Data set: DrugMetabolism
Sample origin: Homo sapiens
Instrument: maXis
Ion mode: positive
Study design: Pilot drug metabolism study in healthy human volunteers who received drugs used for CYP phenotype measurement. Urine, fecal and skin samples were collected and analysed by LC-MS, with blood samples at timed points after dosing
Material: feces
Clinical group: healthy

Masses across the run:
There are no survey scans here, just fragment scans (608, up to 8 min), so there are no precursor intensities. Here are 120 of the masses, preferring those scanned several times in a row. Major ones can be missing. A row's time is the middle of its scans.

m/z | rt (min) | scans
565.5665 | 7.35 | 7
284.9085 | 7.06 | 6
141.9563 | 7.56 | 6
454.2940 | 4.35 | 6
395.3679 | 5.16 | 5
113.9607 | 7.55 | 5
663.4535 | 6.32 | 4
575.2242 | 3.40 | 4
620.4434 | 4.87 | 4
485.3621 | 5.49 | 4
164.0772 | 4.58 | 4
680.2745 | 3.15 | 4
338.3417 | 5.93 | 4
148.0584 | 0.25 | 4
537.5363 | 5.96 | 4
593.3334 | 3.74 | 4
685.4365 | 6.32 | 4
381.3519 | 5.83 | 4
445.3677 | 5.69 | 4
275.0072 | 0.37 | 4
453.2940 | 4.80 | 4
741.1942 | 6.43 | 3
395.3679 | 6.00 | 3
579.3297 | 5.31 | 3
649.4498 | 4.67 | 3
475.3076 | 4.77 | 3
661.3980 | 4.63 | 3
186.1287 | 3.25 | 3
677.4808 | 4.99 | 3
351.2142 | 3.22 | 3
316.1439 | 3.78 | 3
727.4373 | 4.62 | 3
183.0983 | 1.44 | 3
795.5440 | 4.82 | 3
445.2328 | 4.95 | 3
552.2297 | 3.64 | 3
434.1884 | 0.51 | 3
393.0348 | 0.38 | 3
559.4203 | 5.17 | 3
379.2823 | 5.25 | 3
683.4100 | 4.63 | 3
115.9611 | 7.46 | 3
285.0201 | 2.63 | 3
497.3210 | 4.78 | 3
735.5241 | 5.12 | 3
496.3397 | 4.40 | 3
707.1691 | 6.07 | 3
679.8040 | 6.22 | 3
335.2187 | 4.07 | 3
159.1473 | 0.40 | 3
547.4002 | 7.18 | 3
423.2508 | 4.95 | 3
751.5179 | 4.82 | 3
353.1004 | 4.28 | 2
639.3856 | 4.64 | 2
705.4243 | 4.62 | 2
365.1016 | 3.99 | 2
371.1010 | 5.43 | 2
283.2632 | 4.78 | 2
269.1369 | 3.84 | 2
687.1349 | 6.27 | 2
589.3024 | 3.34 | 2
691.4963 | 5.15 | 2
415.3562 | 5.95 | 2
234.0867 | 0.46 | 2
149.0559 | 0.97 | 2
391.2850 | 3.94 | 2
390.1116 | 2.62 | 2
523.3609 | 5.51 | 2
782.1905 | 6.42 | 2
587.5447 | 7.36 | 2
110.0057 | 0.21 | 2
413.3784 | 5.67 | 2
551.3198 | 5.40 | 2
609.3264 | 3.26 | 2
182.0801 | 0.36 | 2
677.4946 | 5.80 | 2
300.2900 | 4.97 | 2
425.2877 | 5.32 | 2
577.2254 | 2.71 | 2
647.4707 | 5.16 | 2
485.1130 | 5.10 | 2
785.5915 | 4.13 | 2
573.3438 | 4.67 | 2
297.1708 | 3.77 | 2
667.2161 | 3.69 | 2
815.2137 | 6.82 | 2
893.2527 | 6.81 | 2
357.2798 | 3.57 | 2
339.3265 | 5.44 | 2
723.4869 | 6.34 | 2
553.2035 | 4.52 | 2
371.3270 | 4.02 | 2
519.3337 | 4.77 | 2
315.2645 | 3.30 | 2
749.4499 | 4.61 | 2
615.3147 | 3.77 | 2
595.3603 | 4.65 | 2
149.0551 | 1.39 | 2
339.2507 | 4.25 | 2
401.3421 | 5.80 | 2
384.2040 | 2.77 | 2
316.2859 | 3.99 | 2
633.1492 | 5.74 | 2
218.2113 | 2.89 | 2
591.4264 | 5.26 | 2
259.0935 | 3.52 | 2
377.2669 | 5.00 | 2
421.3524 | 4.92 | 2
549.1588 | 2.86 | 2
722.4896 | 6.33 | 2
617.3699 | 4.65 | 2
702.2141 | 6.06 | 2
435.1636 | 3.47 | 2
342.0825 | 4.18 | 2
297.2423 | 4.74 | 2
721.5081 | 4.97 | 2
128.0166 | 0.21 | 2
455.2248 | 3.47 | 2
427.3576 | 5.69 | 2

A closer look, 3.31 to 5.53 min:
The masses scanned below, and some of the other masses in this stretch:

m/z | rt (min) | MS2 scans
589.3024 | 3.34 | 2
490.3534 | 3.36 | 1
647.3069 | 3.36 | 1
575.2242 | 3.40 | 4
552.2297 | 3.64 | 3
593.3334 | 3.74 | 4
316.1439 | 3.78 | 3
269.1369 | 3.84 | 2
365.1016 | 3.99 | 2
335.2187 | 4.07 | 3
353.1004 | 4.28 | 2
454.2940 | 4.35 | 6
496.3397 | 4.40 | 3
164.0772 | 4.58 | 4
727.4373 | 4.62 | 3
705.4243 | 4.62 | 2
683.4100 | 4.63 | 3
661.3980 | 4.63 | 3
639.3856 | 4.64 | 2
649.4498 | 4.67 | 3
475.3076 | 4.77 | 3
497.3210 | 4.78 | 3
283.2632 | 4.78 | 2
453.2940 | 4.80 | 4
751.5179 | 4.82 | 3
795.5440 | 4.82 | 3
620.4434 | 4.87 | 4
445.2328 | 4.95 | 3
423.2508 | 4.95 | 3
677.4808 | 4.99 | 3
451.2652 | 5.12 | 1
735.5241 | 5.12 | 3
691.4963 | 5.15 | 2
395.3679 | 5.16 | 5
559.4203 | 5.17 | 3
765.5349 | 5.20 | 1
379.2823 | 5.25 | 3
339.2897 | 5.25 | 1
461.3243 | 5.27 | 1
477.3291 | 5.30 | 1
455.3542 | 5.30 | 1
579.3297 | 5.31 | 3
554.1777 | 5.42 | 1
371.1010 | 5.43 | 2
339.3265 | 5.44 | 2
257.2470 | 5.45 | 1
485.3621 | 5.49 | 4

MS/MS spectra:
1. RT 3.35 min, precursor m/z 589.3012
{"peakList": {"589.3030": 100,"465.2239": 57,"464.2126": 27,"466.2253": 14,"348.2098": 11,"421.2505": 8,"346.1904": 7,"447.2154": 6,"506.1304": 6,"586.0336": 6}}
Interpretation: Best ion formula, uncertain: C33H41N4O6+. This scan alone may not settle the call.
Peaks: 589.3030 = C33H41N4O6+ (precursor); 465.2239 = C28H33O6+; 464.2126 = C26H30N3O5+; 447.2154 = C28H31O5+; 348.2098 = C15H30N3O6+; 346.1904 = C22H24N3O+
Structure candidates for C33H40N4O6 [M+H]+, most likely first: C=CC1=C(C)C(CC2=NC(=Cc3[nH]c(CC4NC(=O)C(C)=C4CC)c(C)c3CCC(=O)O)C(CCC(=O)O)=C2C)NC1=O: 0.23; CCC1=C(C)C(C=c2[nH]c(=Cc3[nH]c(CC4NC(=O)C(C)=C4CC)c(C)c3CCC(=O)O)c(CCC(=O)O)c2C)=NC1=O: 0.06; CCC1=C(C)C(=O)N=C1C=c1[nH]c(=Cc2[nH]c(CC3NC(=O)C(CC)=C3C)c(C)c2CCC(=O)O)c(CCC(=O)O)c1C: 0.05; none of these: 0.66

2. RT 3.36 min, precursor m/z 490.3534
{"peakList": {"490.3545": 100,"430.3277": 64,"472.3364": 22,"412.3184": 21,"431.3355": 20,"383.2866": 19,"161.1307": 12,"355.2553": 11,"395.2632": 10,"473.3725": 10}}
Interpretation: Best ion formula, uncertain: C29H48NO5+.
Peaks: 490.3545 = C29H48NO5+ (precursor); 472.3364 = C29H46NO4+ (loss of H2O); 430.3277 = C27H44NO3+ (loss of C2H4O2); 412.3184 = C27H42NO2+ (loss of C2H6O3); 161.1307 = C12H17+

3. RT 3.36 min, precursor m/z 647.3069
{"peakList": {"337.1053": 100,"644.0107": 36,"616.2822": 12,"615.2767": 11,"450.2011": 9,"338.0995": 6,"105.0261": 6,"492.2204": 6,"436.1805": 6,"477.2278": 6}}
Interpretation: Best ion formula, uncertain: C32H48NaO12+. This ion alone may not settle the call.
Peaks: 615.2767 = C31H44NaO11+ (loss of CH4O)

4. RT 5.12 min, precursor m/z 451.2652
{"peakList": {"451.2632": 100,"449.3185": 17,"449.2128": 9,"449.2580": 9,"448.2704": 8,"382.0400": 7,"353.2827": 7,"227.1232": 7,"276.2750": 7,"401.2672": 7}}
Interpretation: Best ion formula, uncertain: C23H40NaO7+. This ion alone may not settle the call.

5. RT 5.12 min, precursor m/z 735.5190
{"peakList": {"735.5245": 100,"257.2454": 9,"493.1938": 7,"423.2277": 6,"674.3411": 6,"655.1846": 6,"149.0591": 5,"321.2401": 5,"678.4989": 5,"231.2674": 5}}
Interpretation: Best ion formula, uncertain: C37H76NaO12+. This ion alone may not settle the call.

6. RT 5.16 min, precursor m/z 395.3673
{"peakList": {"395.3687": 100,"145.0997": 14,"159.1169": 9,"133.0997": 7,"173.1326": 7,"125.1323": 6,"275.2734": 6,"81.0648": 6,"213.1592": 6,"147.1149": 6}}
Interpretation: Best ion formula, uncertain: C29H47+.
Peaks: 395.3687 = C29H47+ (precursor); 275.2734 = C20H35+; 173.1326 = C13H17+; 159.1169 = C12H15+; 147.1149 = C11H15+; 145.0997 = C11H13+; 133.0997 = C10H13+; 125.1323 = C9H17+
Structure candidates, most likely first: Ikshusterol, CCC(CCC(C)C1CCC2C3C(O)C=C4CC(O)CCC4(C)C3CCC12C)C(C)C as [M+H-2H2O]+: 0.09; CCC(CCC(C)C1CCC2C3C=CC4=CC=CCC4(C)C3CCC12C)C(C)C as [M+H]+: 0.08; CCC(C=CC(C)C1CCC2C3CC=C4CC=CCC4(C)C3CCC12C)C(C)C as [M+H]+: 0.06; none of these: 0.77

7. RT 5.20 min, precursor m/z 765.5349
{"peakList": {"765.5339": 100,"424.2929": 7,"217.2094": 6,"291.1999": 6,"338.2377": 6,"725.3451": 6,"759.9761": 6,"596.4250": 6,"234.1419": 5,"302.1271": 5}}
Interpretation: Best ion formula, uncertain: C42H79NaO8P+. This ion alone may not settle the call.

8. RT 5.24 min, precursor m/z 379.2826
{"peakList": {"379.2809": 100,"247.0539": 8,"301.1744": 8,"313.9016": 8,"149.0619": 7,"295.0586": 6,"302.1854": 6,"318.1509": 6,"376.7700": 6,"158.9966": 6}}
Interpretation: Best ion formula, uncertain: C23H39O4+. This scan alone may not settle the call.

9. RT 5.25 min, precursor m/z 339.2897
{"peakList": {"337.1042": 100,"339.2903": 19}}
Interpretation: Best ion formula, uncertain: C21H39O3+. This ion alone may not settle the call. Some main peaks are unassigned, so the spectrum may be mixed.

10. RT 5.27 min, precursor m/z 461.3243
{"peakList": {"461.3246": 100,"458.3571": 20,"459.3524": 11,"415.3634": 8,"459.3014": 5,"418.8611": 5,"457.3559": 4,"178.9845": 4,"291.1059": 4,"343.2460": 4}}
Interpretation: Best ion formula, uncertain: C28H45O5+. This scan alone may not settle the call.

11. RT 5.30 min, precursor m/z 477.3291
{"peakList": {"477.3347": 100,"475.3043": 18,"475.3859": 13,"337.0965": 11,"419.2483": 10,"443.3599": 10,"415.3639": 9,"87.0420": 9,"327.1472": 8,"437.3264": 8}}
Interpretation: Best ion formula, uncertain: C30H46NaO3+. This ion alone may not settle the call.

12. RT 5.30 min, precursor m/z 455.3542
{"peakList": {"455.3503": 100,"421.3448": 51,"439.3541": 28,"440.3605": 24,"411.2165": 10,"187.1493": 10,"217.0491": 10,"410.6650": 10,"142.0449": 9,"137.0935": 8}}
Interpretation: Best ion formula, uncertain: C30H47O3+.

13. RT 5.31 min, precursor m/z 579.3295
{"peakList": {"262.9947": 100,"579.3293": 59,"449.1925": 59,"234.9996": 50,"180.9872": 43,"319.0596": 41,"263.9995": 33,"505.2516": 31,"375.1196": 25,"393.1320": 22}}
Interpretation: Best ion formula, uncertain: C28H52O10P+.
Peaks: 579.3293 = C28H52O10P+ (precursor); 505.2516 = C24H42O9P+ (loss of C4H10O); 449.1925 = C20H34O9P+; 393.1320 = C16H26O9P+; 180.9872 = C4H6O6P+

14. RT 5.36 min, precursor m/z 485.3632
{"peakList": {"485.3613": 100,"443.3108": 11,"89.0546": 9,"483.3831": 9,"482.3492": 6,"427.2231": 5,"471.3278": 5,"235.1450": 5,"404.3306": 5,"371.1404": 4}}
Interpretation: The ion is C29H50NaO4+. This ion alone may not settle the call.

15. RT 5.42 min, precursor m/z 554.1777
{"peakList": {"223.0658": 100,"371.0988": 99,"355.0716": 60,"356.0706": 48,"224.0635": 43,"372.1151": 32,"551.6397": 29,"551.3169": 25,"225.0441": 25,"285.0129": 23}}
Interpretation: Reads as siloxane background ion. This scan alone may not settle the call.

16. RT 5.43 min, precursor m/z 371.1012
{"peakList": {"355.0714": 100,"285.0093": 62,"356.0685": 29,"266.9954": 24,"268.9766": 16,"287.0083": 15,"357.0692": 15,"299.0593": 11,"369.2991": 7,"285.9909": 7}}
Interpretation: Reads as siloxane background ion.

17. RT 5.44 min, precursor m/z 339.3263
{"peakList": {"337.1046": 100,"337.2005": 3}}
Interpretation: The ion is C22H43O2+. This scan alone may not settle the call. Some main peaks are unassigned, so the spectrum may be mixed.

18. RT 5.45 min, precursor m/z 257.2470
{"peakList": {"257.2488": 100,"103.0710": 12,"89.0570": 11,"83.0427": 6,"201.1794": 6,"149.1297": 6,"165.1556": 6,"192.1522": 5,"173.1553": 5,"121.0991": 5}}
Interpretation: Best ion formula, uncertain: C16H33O2+.

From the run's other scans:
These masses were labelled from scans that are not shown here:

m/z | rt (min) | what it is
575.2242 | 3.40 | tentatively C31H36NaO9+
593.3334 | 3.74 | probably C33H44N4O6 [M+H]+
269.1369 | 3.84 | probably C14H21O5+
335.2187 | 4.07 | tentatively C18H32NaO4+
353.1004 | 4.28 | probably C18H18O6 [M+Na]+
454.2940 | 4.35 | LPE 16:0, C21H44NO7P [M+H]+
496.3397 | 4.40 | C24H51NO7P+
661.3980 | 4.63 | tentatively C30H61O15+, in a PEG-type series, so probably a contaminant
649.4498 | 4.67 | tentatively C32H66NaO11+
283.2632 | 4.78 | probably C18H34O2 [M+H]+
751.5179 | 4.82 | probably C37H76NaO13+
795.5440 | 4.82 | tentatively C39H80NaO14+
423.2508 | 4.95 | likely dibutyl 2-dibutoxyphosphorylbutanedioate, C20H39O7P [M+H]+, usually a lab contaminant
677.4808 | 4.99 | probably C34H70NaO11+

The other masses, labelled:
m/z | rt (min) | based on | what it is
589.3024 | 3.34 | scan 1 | tentatively C33H41N4O6+
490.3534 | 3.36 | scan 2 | tentatively C29H48NO5+
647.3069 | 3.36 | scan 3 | tentatively C32H48NaO12+
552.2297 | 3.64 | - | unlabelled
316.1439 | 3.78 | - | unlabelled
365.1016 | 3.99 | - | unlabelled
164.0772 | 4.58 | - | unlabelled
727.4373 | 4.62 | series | likely an ethoxylated polymer, in a series with steps of C2H4O
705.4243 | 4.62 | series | likely an ethoxylated polymer, in a series with steps of C2H4O
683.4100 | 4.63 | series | likely an ethoxylated polymer, in a series with steps of C2H4O
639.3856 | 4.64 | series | likely an ethoxylated polymer, in a series with steps of C2H4O
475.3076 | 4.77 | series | likely an ethoxylated polymer, in a series with steps of C2H4O
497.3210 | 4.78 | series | likely an ethoxylated polymer, in a series with steps of C2H4O
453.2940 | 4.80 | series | likely an ethoxylated polymer, in a series with steps of C2H4O
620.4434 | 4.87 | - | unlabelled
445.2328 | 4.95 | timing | probably [M+Na]+ of the molecule that gives 423.2508 (likely dibutyl 2-dibutoxyphosphorylbutanedioate), usually a lab contaminant
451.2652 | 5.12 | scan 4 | tentatively C23H40NaO7+
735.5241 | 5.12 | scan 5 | tentatively C37H76NaO12+, in a PEG-type series, so probably a contaminant
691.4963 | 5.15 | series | likely an ethoxylated polymer, in a series with steps of C2H4O
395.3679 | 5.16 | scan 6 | tentatively C29H47+
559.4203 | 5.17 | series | likely an ethoxylated polymer, in a series with steps of C2H4O
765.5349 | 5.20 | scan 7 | tentatively C42H79NaO8P+
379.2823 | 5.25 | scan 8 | tentatively C23H39O4+
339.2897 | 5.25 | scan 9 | tentatively C21H39O3+ (the spectrum may be mixed)
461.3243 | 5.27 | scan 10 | tentatively C28H45O5+
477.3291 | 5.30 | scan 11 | tentatively C30H46NaO3+
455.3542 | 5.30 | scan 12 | tentatively C30H47O3+
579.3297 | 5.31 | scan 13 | tentatively C28H52O10P+
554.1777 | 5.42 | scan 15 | probably a siloxane background ion
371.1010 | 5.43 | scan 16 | probably a siloxane background ion
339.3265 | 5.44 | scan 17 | probably C22H43O2+ (the spectrum may be mixed)
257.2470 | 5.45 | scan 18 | tentatively C16H33O2+
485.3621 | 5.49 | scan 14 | probably C29H50NaO4+

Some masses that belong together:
- At 4.95 min, 2 masses probably come from one molecule, likely dibutyl 2-dibutoxyphosphorylbutanedioate (C20H39O7P), usually a lab contaminant: 423.2508 [M+H]+ and 445.2328 [M+Na]+.